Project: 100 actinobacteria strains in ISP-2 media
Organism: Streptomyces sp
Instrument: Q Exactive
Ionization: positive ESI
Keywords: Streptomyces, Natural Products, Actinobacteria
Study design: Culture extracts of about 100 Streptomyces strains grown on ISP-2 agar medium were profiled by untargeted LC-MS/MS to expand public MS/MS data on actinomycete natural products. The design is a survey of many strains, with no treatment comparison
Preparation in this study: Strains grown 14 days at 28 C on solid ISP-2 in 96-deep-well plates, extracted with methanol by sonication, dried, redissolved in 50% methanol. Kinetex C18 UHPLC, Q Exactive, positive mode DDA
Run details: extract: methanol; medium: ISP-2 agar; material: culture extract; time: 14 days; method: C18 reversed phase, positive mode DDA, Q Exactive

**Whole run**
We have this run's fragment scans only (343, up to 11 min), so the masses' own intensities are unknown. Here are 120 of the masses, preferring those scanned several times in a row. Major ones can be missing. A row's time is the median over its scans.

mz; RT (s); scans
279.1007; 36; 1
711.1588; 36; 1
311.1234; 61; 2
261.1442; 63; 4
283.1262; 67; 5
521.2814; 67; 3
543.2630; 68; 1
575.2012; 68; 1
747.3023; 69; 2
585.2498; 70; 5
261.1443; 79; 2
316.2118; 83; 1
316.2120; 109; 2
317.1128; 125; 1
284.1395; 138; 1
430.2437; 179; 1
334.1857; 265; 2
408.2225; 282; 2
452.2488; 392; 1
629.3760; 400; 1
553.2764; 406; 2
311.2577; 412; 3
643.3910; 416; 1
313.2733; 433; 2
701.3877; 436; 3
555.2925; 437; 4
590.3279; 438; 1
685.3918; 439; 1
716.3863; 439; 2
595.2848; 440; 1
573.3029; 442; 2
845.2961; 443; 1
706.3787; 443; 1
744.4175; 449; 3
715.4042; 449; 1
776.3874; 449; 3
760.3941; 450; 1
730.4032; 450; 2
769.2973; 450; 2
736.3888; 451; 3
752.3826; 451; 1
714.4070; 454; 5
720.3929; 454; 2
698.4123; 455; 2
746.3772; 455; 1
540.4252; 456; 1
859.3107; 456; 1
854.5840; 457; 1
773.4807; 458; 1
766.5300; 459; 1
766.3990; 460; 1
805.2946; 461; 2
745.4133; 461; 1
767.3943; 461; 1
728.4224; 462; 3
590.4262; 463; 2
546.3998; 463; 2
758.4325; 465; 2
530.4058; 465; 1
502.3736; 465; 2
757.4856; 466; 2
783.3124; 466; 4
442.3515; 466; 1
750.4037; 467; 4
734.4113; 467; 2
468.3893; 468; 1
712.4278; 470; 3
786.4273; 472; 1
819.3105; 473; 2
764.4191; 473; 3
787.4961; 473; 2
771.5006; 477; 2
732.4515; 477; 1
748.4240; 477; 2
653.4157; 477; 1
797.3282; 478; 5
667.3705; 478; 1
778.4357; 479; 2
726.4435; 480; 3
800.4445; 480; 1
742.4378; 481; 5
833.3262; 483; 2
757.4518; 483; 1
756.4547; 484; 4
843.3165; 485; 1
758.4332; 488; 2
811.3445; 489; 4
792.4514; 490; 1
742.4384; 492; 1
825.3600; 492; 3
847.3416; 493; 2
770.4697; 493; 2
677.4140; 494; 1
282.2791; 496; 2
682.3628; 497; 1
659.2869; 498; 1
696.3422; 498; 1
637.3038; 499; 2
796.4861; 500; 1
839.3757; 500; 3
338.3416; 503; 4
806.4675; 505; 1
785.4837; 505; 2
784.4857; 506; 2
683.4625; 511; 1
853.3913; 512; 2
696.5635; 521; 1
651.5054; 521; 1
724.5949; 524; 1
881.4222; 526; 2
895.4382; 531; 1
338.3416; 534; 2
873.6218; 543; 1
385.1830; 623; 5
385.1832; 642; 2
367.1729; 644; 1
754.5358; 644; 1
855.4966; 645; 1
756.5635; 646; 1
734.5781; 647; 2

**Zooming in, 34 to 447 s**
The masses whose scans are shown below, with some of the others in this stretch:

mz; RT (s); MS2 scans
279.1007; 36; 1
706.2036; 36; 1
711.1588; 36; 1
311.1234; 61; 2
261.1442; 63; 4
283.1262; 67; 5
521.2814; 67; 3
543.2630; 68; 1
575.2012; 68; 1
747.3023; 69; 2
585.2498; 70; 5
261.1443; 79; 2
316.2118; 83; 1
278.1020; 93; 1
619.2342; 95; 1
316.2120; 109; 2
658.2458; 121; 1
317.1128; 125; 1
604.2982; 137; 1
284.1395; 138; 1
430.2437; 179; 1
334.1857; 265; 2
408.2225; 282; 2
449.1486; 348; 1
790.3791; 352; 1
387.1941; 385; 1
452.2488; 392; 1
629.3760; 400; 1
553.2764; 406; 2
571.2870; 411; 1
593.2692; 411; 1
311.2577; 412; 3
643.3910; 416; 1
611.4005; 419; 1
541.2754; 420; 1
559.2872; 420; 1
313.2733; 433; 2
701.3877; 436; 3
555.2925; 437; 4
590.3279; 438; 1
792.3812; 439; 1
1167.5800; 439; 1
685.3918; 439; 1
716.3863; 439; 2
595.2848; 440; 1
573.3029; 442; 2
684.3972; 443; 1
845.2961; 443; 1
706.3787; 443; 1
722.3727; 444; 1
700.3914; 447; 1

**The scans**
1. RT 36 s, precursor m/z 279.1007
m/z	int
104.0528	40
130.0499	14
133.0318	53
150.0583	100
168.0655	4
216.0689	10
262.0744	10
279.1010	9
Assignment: Neutral formula C10H18N2O5S ([M+H]+); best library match gamma-Glutamylmethionine, SMILES CSCCC(N=C(O)CCC(N)C(=O)O)C(=O)O.
Peak formulas, by exact mass: 104.0528: C4H10NS+ (C6H9NO5 lost); 130.0499: C5H8NO3+ (C5H11NO2S lost); 133.0318: C5H9O2S+ (*C(CCSC)C(=O)O); 150.0583: C5H12NO2S+ (C5H7NO3 lost); 168.0655: C8H10NO3+; 216.0689: C9H14NO3S+ (CH5NO2 lost); 262.0744: C10H16NO5S+ (NH3 lost); 279.1010: C10H19N2O5S+ precursor

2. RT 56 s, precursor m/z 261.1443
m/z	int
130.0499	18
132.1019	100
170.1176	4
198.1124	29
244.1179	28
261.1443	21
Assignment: The ion is C11H21N2O5+. Confidence 1.00. Likely class: Carboxylic acids and derivatives.
Peak formulas, by exact mass: 130.0499: C5H8NO3+ (C6H13NO2 lost); 132.1019: C6H14NO2+ (C5H7NO3 lost); 198.1124: C10H16NO3+ (CH5NO2 lost); 244.1179: C11H18NO5+ (NH3 lost); 261.1443: C11H21N2O5+ precursor

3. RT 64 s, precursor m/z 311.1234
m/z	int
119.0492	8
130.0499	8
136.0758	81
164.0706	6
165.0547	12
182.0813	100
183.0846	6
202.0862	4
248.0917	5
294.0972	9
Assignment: C14H18N2O6, seen as [M+H]+. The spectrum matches Glutamyltyrosine, NC(CCC(O)=NC(Cc1ccc(O)cc1)C(=O)O)C(=O)O (MSI level 2).
Peak formulas, by exact mass: 119.0492: C8H7O+ (C6H12N2O5 lost); 130.0499: C5H8NO3+ (C9H11NO3 lost); 136.0758: C8H10NO+ tyrosine immonium; 165.0547: C9H9O3+ (*C(Cc1ccc(O)cc1)C(=O)O); 182.0813: C9H12NO3+ (C5H7NO3 lost); 202.0862: C12H12NO2+ (C2H7NO4 lost); 248.0917: C13H14NO4+ (CH5NO2 lost); 294.0972: C14H16NO6+ (NH3 lost)

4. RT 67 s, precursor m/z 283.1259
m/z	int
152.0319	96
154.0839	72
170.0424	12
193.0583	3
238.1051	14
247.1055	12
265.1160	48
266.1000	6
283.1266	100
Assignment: Tentatively gamma-Glutamylleucine, CC(C)CC(NC(=O)CCC(N)C(=O)O)C(=O)O or a related isomer (C11H20N2O5, [M+Na]+). Confidence 0.54. Likely class: Carboxylic acids and derivatives.
Peak formulas, by exact mass: 152.0319: C5H7NNaO3+ (C6H13NO2 lost); 154.0839: C6H13NNaO2+ (C5H7NO3 lost); 170.0424: C5H9NNaO4+ (C6H11NO lost); 238.1051: C10H17NNaO4+ (CH3NO lost); 265.1160: C11H18N2NaO4+ (H2O lost); 266.1000: C11H17NNaO5+ (NH3 lost); 283.1266: C11H20N2NaO5+ precursor
Ranked candidates for C11H20N2O5 [M+Na]+: gamma-Glutamylleucine, CC(C)CC(NC(=O)CCC(N)C(=O)O)C(=O)O: 0.15; gamma-Glu-Ile, CCC(C)C(NC(=O)CCC(N)C(=O)O)C(=O)O: 0.05; none of these: 0.80

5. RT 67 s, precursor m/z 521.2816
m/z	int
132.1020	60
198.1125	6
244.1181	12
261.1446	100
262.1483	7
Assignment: Appears at about the same time as scan 4, and together they fit one molecule, C11H20N2O5, as [M+Na]+ there and [2M+H]+ here. The ion is then C22H41N4O10+.
Peak formulas, by exact mass: 132.1020: C6H14NO2+; 198.1125: C10H16NO3+; 244.1181: C11H18NO5+; 261.1446: C11H21N2O5+

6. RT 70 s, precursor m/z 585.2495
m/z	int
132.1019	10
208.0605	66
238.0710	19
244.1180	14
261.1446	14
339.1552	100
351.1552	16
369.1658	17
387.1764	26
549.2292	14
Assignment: Ion C23H41N2O15+, likely [M+H]+ of C23H40N2O15; structure open. Confidence 0.76.
Peak formulas, by exact mass: 132.1019: C6H14NO2+; 208.0605: C10H10NO4+; 238.0710: C11H12NO5+; 244.1180: C11H18NO5+; 261.1446: C11H21N2O5+; 387.1764: C17H27N2O8+ (C6H14O7 lost); 549.2292: C23H37N2O13+ (2 H2O lost)

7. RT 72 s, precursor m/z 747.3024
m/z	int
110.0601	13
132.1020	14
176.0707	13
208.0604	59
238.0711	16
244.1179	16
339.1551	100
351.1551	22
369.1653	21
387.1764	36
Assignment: Small ions: 132.1020 C6H14NO2+, 110.0601 C6H8NO+. No confident formula. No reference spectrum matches.

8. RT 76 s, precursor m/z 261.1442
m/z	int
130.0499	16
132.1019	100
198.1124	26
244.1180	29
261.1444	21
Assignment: The ion is C11H21N2O5+. Confidence 1.00. Likely class: Carboxylic acids and derivatives.
Peak formulas, by exact mass: 130.0499: C5H8NO3+ (C6H13NO2 lost); 132.1019: C6H14NO2+ (C5H7NO3 lost); 198.1124: C10H16NO3+ (CH5NO2 lost); 244.1180: C11H18NO5+ (NH3 lost); 261.1444: C11H21N2O5+ precursor

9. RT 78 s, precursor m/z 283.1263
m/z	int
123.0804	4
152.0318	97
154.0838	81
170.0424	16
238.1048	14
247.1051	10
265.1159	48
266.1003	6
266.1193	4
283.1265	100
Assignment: Tentatively gamma-Glutamylleucine, CC(C)CC(NC(=O)CCC(N)C(=O)O)C(=O)O or a related isomer (C11H20N2O5, [M+Na]+). Confidence 0.54. Likely class: Carboxylic acids and derivatives.
Peak formulas, by exact mass: 123.0804: C8H11O+ (C3H9N2NaO4 lost); 152.0318: C5H7NNaO3+ (C6H13NO2 lost); 154.0838: C6H13NNaO2+ (C5H7NO3 lost); 170.0424: C5H9NNaO4+ (C6H11NO lost); 238.1048: C10H17NNaO4+ (CH3NO lost); 265.1159: C11H18N2NaO4+ (H2O lost); 266.1003: C11H17NNaO5+ (NH3 lost); 283.1265: C11H20N2NaO5+ precursor
Ranked candidates for C11H20N2O5 [M+Na]+: gamma-Glutamylleucine, CC(C)CC(NC(=O)CCC(N)C(=O)O)C(=O)O: 0.15; gamma-Glu-Ile, CCC(C)C(NC(=O)CCC(N)C(=O)O)C(=O)O: 0.05; none of these: 0.80

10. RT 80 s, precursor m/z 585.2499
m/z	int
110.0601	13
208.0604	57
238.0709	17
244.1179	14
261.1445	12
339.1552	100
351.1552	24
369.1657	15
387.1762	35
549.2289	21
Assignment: Ion C23H41N2O15+, likely [M+H]+ of C23H40N2O15; structure open. Confidence 0.76.
Peak formulas, by exact mass: 110.0601: C6H8NO+; 208.0604: C10H10NO4+; 238.0709: C11H12NO5+; 244.1179: C11H18NO5+; 261.1445: C11H21N2O5+; 387.1762: C17H27N2O8+ (C6H14O7 lost); 549.2289: C23H37N2O13+ (2 H2O lost)

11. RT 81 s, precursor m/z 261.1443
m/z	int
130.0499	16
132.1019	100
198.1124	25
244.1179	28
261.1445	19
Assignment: Tentatively gamma-Glutamylleucine, CC(C)CC(NC(=O)CCC(N)C(=O)O)C(=O)O or a related isomer (C11H20N2O5, [M+H]+). Confidence 0.67. Likely class: Carboxylic acids and derivatives.
Peak formulas, by exact mass: 130.0499: C5H8NO3+ (C6H13NO2 lost); 132.1019: C6H14NO2+ (C5H7NO3 lost); 198.1124: C10H16NO3+ (CH5NO2 lost); 244.1179: C11H18NO5+ (NH3 lost); 261.1445: C11H21N2O5+ precursor

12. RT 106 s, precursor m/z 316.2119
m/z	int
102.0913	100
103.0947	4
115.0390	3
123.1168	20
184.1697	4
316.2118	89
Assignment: Ion C16H30NO5+, likely [M+H]+ of C16H29NO5; structure open. Confidence 0.91. Likely class: Fatty Acyls.
Peak formulas, by exact mass: 102.0913: C5H12NO+; 123.1168: C9H15+ (C7H15NO5 lost); 316.2118: C16H30NO5+ precursor
Ranked candidates for C16H29NO5 [M+H]+: COC(=O)CCC(=O)OCCN1C(C)(C)CC(O)CC1(C)C: 0.11; CC1(C)CC(OC(=O)CCCC(=O)O)CC(C)(C)N1CCO (in silico): 0.03; COC(=O)CCC(=O)OC1CC(C)(C)N(CCO)C(C)(C)C1 (in silico): 0.03; none of these: 0.83

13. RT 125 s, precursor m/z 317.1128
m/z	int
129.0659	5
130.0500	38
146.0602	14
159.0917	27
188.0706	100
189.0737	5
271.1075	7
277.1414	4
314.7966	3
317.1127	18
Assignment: Tentatively O=C(O)CCC(NC(Cc1c[nH]c2ccccc12)C(=O)O)C(=O)O (C16H18N2O6, [M+H-H2O]+). Confidence 0.52. Likely class: Carboxylic acids and derivatives.
Peak formulas, by exact mass: 129.0659: C5H9N2O2+ (C11H8O3 lost); 130.0500: C5H8NO3+ (C11H9NO2 lost); 146.0602: C9H8NO+ (C7H9NO4 lost); 159.0917: C10H11N2+ (C6H6O5 lost); 188.0706: C11H10NO2+ (C5H7NO3 lost); 271.1075: C15H15N2O3+ (CH2O2 lost); 317.1127: C16H17N2O5+ precursor
Ranked candidates for C16H18N2O6 [M+H-H2O]+: O=C(O)CCC(NC(Cc1c[nH]c2ccccc12)C(=O)O)C(=O)O: 0.52; O=C(CCC(O)C(=O)O)NC(Cc1c[nH]c2ccccc12)C(=O)O: 0.09; none of these: 0.39

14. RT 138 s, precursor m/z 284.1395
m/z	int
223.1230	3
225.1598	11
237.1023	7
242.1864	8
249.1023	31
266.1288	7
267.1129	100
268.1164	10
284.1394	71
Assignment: The ion is C16H18N3O2+. Confidence 0.97.
Peak formulas, by exact mass: 237.1023: C15H13N2O+ (CH5NO lost); 249.1023: C16H13N2O+ (H2O + NH3 lost); 266.1288: C16H16N3O+ (H2O lost); 267.1129: C16H15N2O2+ (NH3 lost); 284.1394: C16H18N3O2+ precursor

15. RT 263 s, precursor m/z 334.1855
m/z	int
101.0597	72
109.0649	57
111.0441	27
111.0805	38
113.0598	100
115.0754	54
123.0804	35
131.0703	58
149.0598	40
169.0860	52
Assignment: Ion C15H28NO7+, likely [M+NH4]+ of C15H24O7; structure open. A better scan would help confirm this. Confidence 0.81.
Peak formulas, by exact mass: 101.0597: C5H9O2+; 109.0649: C7H9O+; 111.0441: C6H7O2+; 111.0805: C7H11O+; 113.0598: C6H9O2+; 115.0754: C6H11O2+; 123.0804: C8H11O+; 131.0703: C6H11O3+; 149.0598: C9H9O2+; 169.0860: C9H13O3+ (C6H15NO4 lost)

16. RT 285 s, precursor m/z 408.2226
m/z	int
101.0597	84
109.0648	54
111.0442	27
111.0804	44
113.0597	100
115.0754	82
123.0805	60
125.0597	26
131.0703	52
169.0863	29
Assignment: Ion C18H34NO9+, likely [M+NH4]+ of C18H30O9; structure open. Confidence 0.76.
Peak formulas, by exact mass: 101.0597: C5H9O2+; 109.0648: C7H9O+; 111.0442: C6H7O2+; 111.0804: C7H11O+; 113.0597: C6H9O2+; 115.0754: C6H11O2+; 123.0805: C8H11O+; 125.0597: C7H9O2+; 131.0703: C6H11O3+; 169.0863: C9H13O3+

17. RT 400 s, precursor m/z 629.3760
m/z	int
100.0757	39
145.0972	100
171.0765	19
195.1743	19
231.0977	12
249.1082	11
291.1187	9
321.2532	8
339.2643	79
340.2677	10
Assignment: Small ions: 171.0765 C7H11N2O3+, 145.0972 C6H13N2O2+. No confident formula. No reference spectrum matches.

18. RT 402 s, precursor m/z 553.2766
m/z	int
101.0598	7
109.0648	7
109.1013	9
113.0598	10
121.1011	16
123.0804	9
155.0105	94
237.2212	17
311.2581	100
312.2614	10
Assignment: Probably LPI 16:1, C25H47O12P, as [M+H-H2O]+. Confidence 0.71.
Peak formulas, by exact mass: 101.0598: C5H9O2+; 109.0648: C7H9O+; 109.1013: C8H13+; 113.0598: C6H9O2+; 121.1011: C9H13+; 123.0804: C8H11O+; 155.0105: C3H8O5P+; 237.2212: C16H29O+; 311.2581: C19H35O3+

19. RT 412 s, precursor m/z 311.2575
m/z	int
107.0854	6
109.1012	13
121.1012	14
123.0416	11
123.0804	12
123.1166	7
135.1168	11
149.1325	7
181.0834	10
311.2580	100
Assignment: Tentatively the lipid MG 16:1 (C19H36O4, [M+H-H2O]+). Confidence 0.55.
Peak formulas, by exact mass: 107.0854: C8H11+; 109.1012: C8H13+; 121.1012: C9H13+ (C10H22O3 lost); 123.0804: C8H11O+ (C11H24O2 lost); 123.1166: C9H15+ (C10H20O3 lost); 135.1168: C10H15+ (C9H20O3 lost); 149.1325: C11H17+ (C8H18O3 lost); 311.2580: C19H35O3+ precursor

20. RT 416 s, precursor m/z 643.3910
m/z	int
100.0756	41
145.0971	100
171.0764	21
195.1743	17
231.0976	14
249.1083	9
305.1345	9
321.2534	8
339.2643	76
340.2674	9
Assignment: Small ions: 171.0764 C7H11N2O3+, 145.0971 C6H13N2O2+. No confident formula. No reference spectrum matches.

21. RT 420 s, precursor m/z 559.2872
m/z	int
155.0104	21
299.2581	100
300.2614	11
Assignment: The ion is C24H48O12P+. Confidence 0.99. Likely class: Glycerophospholipids.
Peak formulas, by exact mass: 155.0104: C3H8O5P+; 299.2581: C18H35O3+

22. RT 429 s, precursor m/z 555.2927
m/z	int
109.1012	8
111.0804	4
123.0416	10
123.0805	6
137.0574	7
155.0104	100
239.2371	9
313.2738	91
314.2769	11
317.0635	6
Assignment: Probably LPI 16:0, C25H49O12P, as [M+H-H2O]+. A better scan would help confirm this. Confidence 0.71.
Peak formulas, by exact mass: 109.1012: C8H13+; 111.0804: C7H11O+; 123.0805: C8H11O+; 155.0104: C3H8O5P+; 239.2371: C16H31O+; 313.2738: C19H37O3+; 317.0635: C9H18O10P+

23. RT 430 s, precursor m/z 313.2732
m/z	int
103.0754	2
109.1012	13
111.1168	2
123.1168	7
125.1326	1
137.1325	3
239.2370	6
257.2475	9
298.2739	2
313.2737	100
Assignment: Tentatively the lipid MG 16:0 (C19H38O4, [M+H-H2O]+). Confidence 0.66.
Peak formulas, by exact mass: 103.0754: C5H11O2+; 109.1012: C8H13+; 111.1168: C8H15+; 123.1168: C9H15+ (C10H22O3 lost); 125.1326: C9H17+ (C10H20O3 lost); 137.1325: C10H17+ (C9H20O3 lost); 239.2370: C16H31O+ (C3H6O2 lost); 257.2475: C16H33O2+ (C3H4O lost); 313.2737: C19H37O3+ precursor

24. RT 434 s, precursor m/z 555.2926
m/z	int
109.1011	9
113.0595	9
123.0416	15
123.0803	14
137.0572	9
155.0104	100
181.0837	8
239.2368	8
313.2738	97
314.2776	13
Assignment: Probably LPI 16:0, C25H49O12P, as [M+H-H2O]+. A better scan would help confirm this. Confidence 0.76.
Peak formulas, by exact mass: 109.1011: C8H13+; 113.0595: C6H9O2+; 123.0803: C8H11O+; 155.0104: C3H8O5P+; 239.2368: C16H31O+; 313.2738: C19H37O3+

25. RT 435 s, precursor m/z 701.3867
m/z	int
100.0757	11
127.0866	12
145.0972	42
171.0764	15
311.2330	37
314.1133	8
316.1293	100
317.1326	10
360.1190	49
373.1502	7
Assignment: Small ions: 171.0764 C7H11N2O3+, 145.0972 C6H13N2O2+. Candidate ion formulas, none certain: C38H52F3N4O5+ 0.22. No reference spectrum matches.

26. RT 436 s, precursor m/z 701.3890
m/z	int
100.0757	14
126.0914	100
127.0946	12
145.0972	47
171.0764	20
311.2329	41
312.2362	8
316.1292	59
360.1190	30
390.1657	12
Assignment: Small ions: 171.0764 C7H11N2O3+, 145.0972 C6H13N2O2+, 126.0914 C7H12NO+. Candidate ion formulas, none certain: C38H52F3N4O5+ 0.24. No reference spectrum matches.

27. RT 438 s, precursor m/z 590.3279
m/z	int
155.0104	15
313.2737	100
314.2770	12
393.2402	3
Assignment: Probably LPI 16:0, C25H49O12P, as [M+NH4]+. Confidence 0.78.
Peak formulas, by exact mass: 155.0104: C3H8O5P+; 313.2737: C19H37O3+

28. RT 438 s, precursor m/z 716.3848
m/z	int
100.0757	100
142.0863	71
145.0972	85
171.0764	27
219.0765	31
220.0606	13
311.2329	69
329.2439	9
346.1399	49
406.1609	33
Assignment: Tentatively Nocobactin NA 10152A, CCCCCCCC(OC(=O)C(CCCCN(O)C(C)=O)NC(=O)c1nc(-c2ccccc2O)oc1C)C(C)C(=O)NC1CCCCN(O)C1=O or a related isomer (C36H53N5O10, [M+H]+). Confidence 0.51.
Peak formulas, by exact mass: 100.0757: C5H10NO+; 142.0863: C7H12NO2+; 145.0972: C6H13N2O2+; 171.0764: C7H11N2O3+; 219.0765: C11H11N2O3+; 311.2329: C17H31N2O3+; 329.2439: C17H33N2O4+; 346.1399: C17H20N3O5+; 406.1609: C19H24N3O7+
Ranked candidates for C36H53N5O10 [M+H]+: Nocobactin NA 10152A, CCCCCCCC(OC(=O)C(CCCCN(O)C(C)=O)NC(=O)c1nc(-c2ccccc2O)oc1C)C(C)C(=O)NC1CCCCN(O)C1=O: 0.36; none of these: 0.64

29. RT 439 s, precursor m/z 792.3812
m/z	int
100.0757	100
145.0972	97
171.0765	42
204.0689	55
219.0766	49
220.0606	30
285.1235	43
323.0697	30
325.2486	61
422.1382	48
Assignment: Small ions: 171.0765 C7H11N2O3+, 145.0972 C6H13N2O2+. No confident formula. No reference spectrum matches.

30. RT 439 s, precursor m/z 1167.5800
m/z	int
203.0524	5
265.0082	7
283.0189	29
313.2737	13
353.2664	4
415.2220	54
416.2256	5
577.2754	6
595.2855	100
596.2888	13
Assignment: Comes out with scan 22, and the two masses fit one molecule, C25H49O12P, as [M+H-H2O]+ there and [2M+Na]+ here. That would make the ion C50H98NaO24P2+.

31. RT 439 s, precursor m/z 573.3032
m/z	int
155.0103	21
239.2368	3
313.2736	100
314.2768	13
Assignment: Comes out with scan 27, and together they fit one molecule, C25H49O12P, as [M+NH4]+ there and [M+H]+ here. Probably LPI 16:0, C25H49O12P, as [M+H]+. Confidence 0.90.
Peak formulas, by exact mass: 155.0103: C3H8O5P+; 313.2736: C19H37O3+

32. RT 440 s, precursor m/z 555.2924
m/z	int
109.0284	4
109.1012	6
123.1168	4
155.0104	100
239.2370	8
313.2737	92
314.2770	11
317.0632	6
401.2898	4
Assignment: Probably LPI 16:0, C25H49O12P, as [M+H-H2O]+. A better scan would help confirm this. Confidence 0.77.
Peak formulas, by exact mass: 109.0284: C6H5O2+; 109.1012: C8H13+; 155.0104: C3H8O5P+; 239.2370: C16H31O+; 313.2737: C19H37O3+; 317.0632: C9H18O10P+

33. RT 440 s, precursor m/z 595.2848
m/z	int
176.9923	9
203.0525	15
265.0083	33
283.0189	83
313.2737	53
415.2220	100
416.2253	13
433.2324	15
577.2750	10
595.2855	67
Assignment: Appears at about the same time as scan 27, and the two masses fit one molecule, C25H49O12P, as [M+NH4]+ there and [M+Na]+ here. Probably LPI 16:0, C25H49O12P, as [M+Na]+. Confidence 0.83.
Peak formulas, by exact mass: 176.9923: C3H7NaO5P+; 203.0525: C6H12NaO6+; 265.0083: C6H11NaO8P+; 283.0189: C6H13NaO9P+; 313.2737: C19H37O3+; 415.2220: C19H37NaO6P+ (C6H12O6 lost); 433.2324: C19H39NaO7P+ (C6H10O5 lost); 577.2750: C25H47NaO11P+ (H2O lost); 595.2855: C25H49NaO12P+ precursor

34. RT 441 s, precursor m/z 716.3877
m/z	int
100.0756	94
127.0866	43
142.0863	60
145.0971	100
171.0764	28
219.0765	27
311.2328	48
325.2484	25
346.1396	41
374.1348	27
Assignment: Tentatively Nocobactin NA 10152A, CCCCCCCC(OC(=O)C(CCCCN(O)C(C)=O)NC(=O)c1nc(-c2ccccc2O)oc1C)C(C)C(=O)NC1CCCCN(O)C1=O or a related isomer (C36H53N5O10, [M+H]+). Confidence 0.51.
Peak formulas, by exact mass: 100.0756: C5H10NO+; 127.0866: C6H11N2O+; 142.0863: C7H12NO2+; 145.0971: C6H13N2O2+; 171.0764: C7H11N2O3+; 219.0765: C11H11N2O3+; 311.2328: C17H31N2O3+; 325.2484: C18H33N2O3+; 346.1396: C17H20N3O5+; 374.1348: C18H20N3O6+
Ranked candidates for C36H53N5O10 [M+H]+: Nocobactin NA 10152A, CCCCCCCC(OC(=O)C(CCCCN(O)C(C)=O)NC(=O)c1nc(-c2ccccc2O)oc1C)C(C)C(=O)NC1CCCCN(O)C1=O: 0.36; none of these: 0.64

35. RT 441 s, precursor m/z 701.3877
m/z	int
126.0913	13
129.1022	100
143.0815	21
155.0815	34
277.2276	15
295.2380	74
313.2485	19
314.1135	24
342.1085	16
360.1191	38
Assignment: Small ions: 143.0815 C6H11N2O2+. No confident formula. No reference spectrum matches.

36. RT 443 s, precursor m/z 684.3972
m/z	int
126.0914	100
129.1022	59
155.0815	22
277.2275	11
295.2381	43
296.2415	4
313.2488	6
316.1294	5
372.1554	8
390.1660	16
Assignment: Ion C36H54N5O8+, likely [M+H]+ of C36H53N5O8; structure open. A better scan would help confirm this. Confidence 0.73.
Peak formulas, by exact mass: 126.0914: C7H12NO+; 129.1022: C6H13N2O+; 155.0815: C7H11N2O2+; 277.2275: C17H29N2O+; 295.2381: C17H31N2O2+; 313.2488: C17H33N2O3+; 316.1294: C16H18N3O4+; 372.1554: C19H22N3O5+; 390.1660: C19H24N3O6+

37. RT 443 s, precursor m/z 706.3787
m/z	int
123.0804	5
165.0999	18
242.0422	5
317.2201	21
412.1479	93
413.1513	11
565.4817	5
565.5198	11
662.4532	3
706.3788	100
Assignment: Appears at about the same time as scan 36, and together they fit one molecule, C36H53N5O8, as [M+H]+ there and [M+Na]+ here. So this ion is probably C36H53N5NaO8+.
Peak formulas, by exact mass: 123.0804: C8H11O+; 165.0999: C7H14N2NaO+; 242.0422: C11H9NNaO4+; 706.3788: C36H53N5NaO8+ precursor

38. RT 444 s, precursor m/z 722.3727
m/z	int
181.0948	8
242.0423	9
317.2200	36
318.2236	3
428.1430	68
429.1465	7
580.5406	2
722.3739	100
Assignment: Tentatively CCCCCCCC(OC(=O)C(CCCCNC=O)NC(=O)c1nc(-c2ccccc2O)oc1C)C(C)(C)C(=O)NC1CCCCN(O)C1=O or a related isomer (C36H53N5O9, [M+Na]+). Confidence 0.51. Likely class: Carboxylic acids and derivatives. A better scan would help confirm this.
Peak formulas, by exact mass: 181.0948: C7H14N2NaO2+; 242.0423: C11H9NNaO4+; 722.3739: C36H53N5NaO9+ precursor
Ranked candidates for C36H53N5O9 [M+Na]+: CCCCCCCC(OC(=O)C(CCCCNC=O)NC(=O)c1nc(-c2ccccc2O)oc1C)C(C)(C)C(=O)NC1CCCCN(O)C1=O: 0.33; none of these: 0.67

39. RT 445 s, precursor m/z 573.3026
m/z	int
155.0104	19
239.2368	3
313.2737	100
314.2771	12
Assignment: Comes out with scan 27, and together they fit one molecule, C25H49O12P, as [M+NH4]+ there and [M+H]+ here. Probably LPI 16:0, C25H49O12P, as [M+H]+. Confidence 0.90.
Peak formulas, by exact mass: 155.0104: C3H8O5P+; 313.2737: C19H37O3+

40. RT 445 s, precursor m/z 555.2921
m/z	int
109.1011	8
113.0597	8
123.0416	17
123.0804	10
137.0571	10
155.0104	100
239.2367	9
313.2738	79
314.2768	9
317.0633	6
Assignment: Tentatively the lipid LPI 16:0 (C25H49O12P, [M+H-H2O]+). A better scan would help confirm this. Confidence 0.69.
Peak formulas, by exact mass: 109.1011: C8H13+; 113.0597: C6H9O2+; 123.0804: C8H11O+; 155.0104: C3H8O5P+; 239.2367: C16H31O+; 313.2738: C19H37O3+; 317.0633: C9H18O10P+

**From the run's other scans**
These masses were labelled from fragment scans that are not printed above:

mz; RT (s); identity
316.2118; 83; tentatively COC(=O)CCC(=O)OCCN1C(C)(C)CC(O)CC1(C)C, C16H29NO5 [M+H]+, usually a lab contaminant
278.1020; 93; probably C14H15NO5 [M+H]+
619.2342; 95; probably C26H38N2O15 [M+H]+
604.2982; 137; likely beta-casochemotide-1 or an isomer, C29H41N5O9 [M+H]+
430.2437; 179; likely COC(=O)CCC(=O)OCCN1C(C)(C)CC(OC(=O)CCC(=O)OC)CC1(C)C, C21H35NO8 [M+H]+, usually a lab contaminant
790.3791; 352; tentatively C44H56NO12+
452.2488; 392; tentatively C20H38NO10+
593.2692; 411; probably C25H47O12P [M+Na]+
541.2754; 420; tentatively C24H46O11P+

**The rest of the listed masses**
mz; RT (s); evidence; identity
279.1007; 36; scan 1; putatively gamma-Glutamylmethionine, C10H18N2O5S [M+H]+
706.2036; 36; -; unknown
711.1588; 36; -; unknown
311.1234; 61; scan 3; putatively Glutamyltyrosine, C14H18N2O6 [M+H]+
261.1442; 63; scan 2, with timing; probably [M+H]+ of the molecule that gives 283.1262 (tentatively gamma-Glutamylleucine or an isomer)
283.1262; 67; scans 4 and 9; tentatively gamma-Glutamylleucine or an isomer, C11H20N2O5 [M+Na]+
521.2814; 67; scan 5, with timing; probably [2M+H]+ of the molecule that gives 283.1262 (tentatively gamma-Glutamylleucine or an isomer)
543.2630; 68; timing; probably [2M+Na]+ of the molecule that gives 283.1262 (tentatively gamma-Glutamylleucine or an isomer)
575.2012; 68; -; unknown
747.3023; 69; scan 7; unknown
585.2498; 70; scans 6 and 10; probably C23H40N2O15 [M+H]+
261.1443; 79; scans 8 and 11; tentatively gamma-Glutamylleucine or an isomer, C11H20N2O5 [M+H]+
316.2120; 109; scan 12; probably C16H29NO5 [M+H]+
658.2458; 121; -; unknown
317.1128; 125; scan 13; tentatively O=C(O)CCC(NC(Cc1c[nH]c2ccccc12)C(=O)O)C(=O)O, C16H18N2O6 [M+H-H2O]+
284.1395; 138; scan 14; C16H18N3O2+
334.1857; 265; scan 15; probably C15H24O7 [M+NH4]+
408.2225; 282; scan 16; probably C18H30O9 [M+NH4]+
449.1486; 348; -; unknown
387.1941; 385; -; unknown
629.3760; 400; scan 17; unknown
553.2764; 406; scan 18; likely LPI 16:1, C25H47O12P [M+H-H2O]+
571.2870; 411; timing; probably [M+H]+ of the molecule that gives 553.2764 (likely LPI 16:1)
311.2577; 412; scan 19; tentatively MG 16:1, C19H36O4 [M+H-H2O]+
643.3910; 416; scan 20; unknown
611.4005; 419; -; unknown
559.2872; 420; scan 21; C24H48O12P+
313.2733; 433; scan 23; tentatively MG 16:0, C19H38O4 [M+H-H2O]+
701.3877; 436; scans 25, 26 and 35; unknown
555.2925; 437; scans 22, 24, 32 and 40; likely LPI 16:0, C25H49O12P [M+H-H2O]+
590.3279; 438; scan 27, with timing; probably [M+NH4]+ of the molecule that gives 573.3029 (likely LPI 16:0)
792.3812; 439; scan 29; unknown
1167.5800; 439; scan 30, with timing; probably [2M+Na]+ of the molecule that gives 573.3029 (likely LPI 16:0)
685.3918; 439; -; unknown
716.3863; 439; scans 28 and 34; tentatively Nocobactin NA 10152A or an isomer, C36H53N5O10 [M+H]+
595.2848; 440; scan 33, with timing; probably [M+Na]+ of the molecule that gives 573.3029 (likely LPI 16:0)
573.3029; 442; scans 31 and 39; likely LPI 16:0, C25H49O12P [M+H]+
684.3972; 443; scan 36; probably C36H53N5O8 [M+H]+
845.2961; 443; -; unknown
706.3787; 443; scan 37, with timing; probably [M+Na]+ of the molecule that gives 684.3972 (C36H53N5O8)
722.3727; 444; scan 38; tentatively CCCCCCCC(OC(=O)C(CCCCNC=O)NC(=O)c1nc(-c2ccccc2O)oc1C)C(C)(C)C(=O)NC1CCCCN(O)C1=O or an isomer, C36H53N5O9 [M+Na]+
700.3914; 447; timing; probably [M+H]+ of the molecule that gives 722.3727 (C36H53N5O9)

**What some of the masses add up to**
- At 67 s, 4 masses probably come from one molecule, tentatively gamma-Glutamylleucine or an isomer (C11H20N2O5): 283.1262 [M+Na]+, 261.1442 [M+H]+, 521.2814 [2M+H]+ and 543.2630 [2M+Na]+.
- At 406 s, 2 masses probably come from one molecule, likely LPI 16:1 (C25H47O12P): 553.2764 [M+H-H2O]+ and 571.2870 [M+H]+.
- At 442 s, 4 masses probably come from one molecule, likely LPI 16:0 (C25H49O12P): 573.3029 [M+H]+, 595.2848 [M+Na]+, 590.3279 [M+NH4]+ and 1167.5800 [2M+Na]+.
- At 443 s, 2 masses probably come from one molecule, C36H53N5O8: 684.3972 [M+H]+ and 706.3787 [M+Na]+.
- At 444 s, 2 masses probably come from one molecule, tentatively CCCCCCCC(OC(=O)C(CCCCNC=O)NC(=O)c1nc(-c2ccccc2O)oc1C)C(C)(C)C(=O)NC1CCCCN(O)C1=O or an isomer (C36H53N5O9): 722.3727 [M+Na]+ and 700.3914 [M+H]+.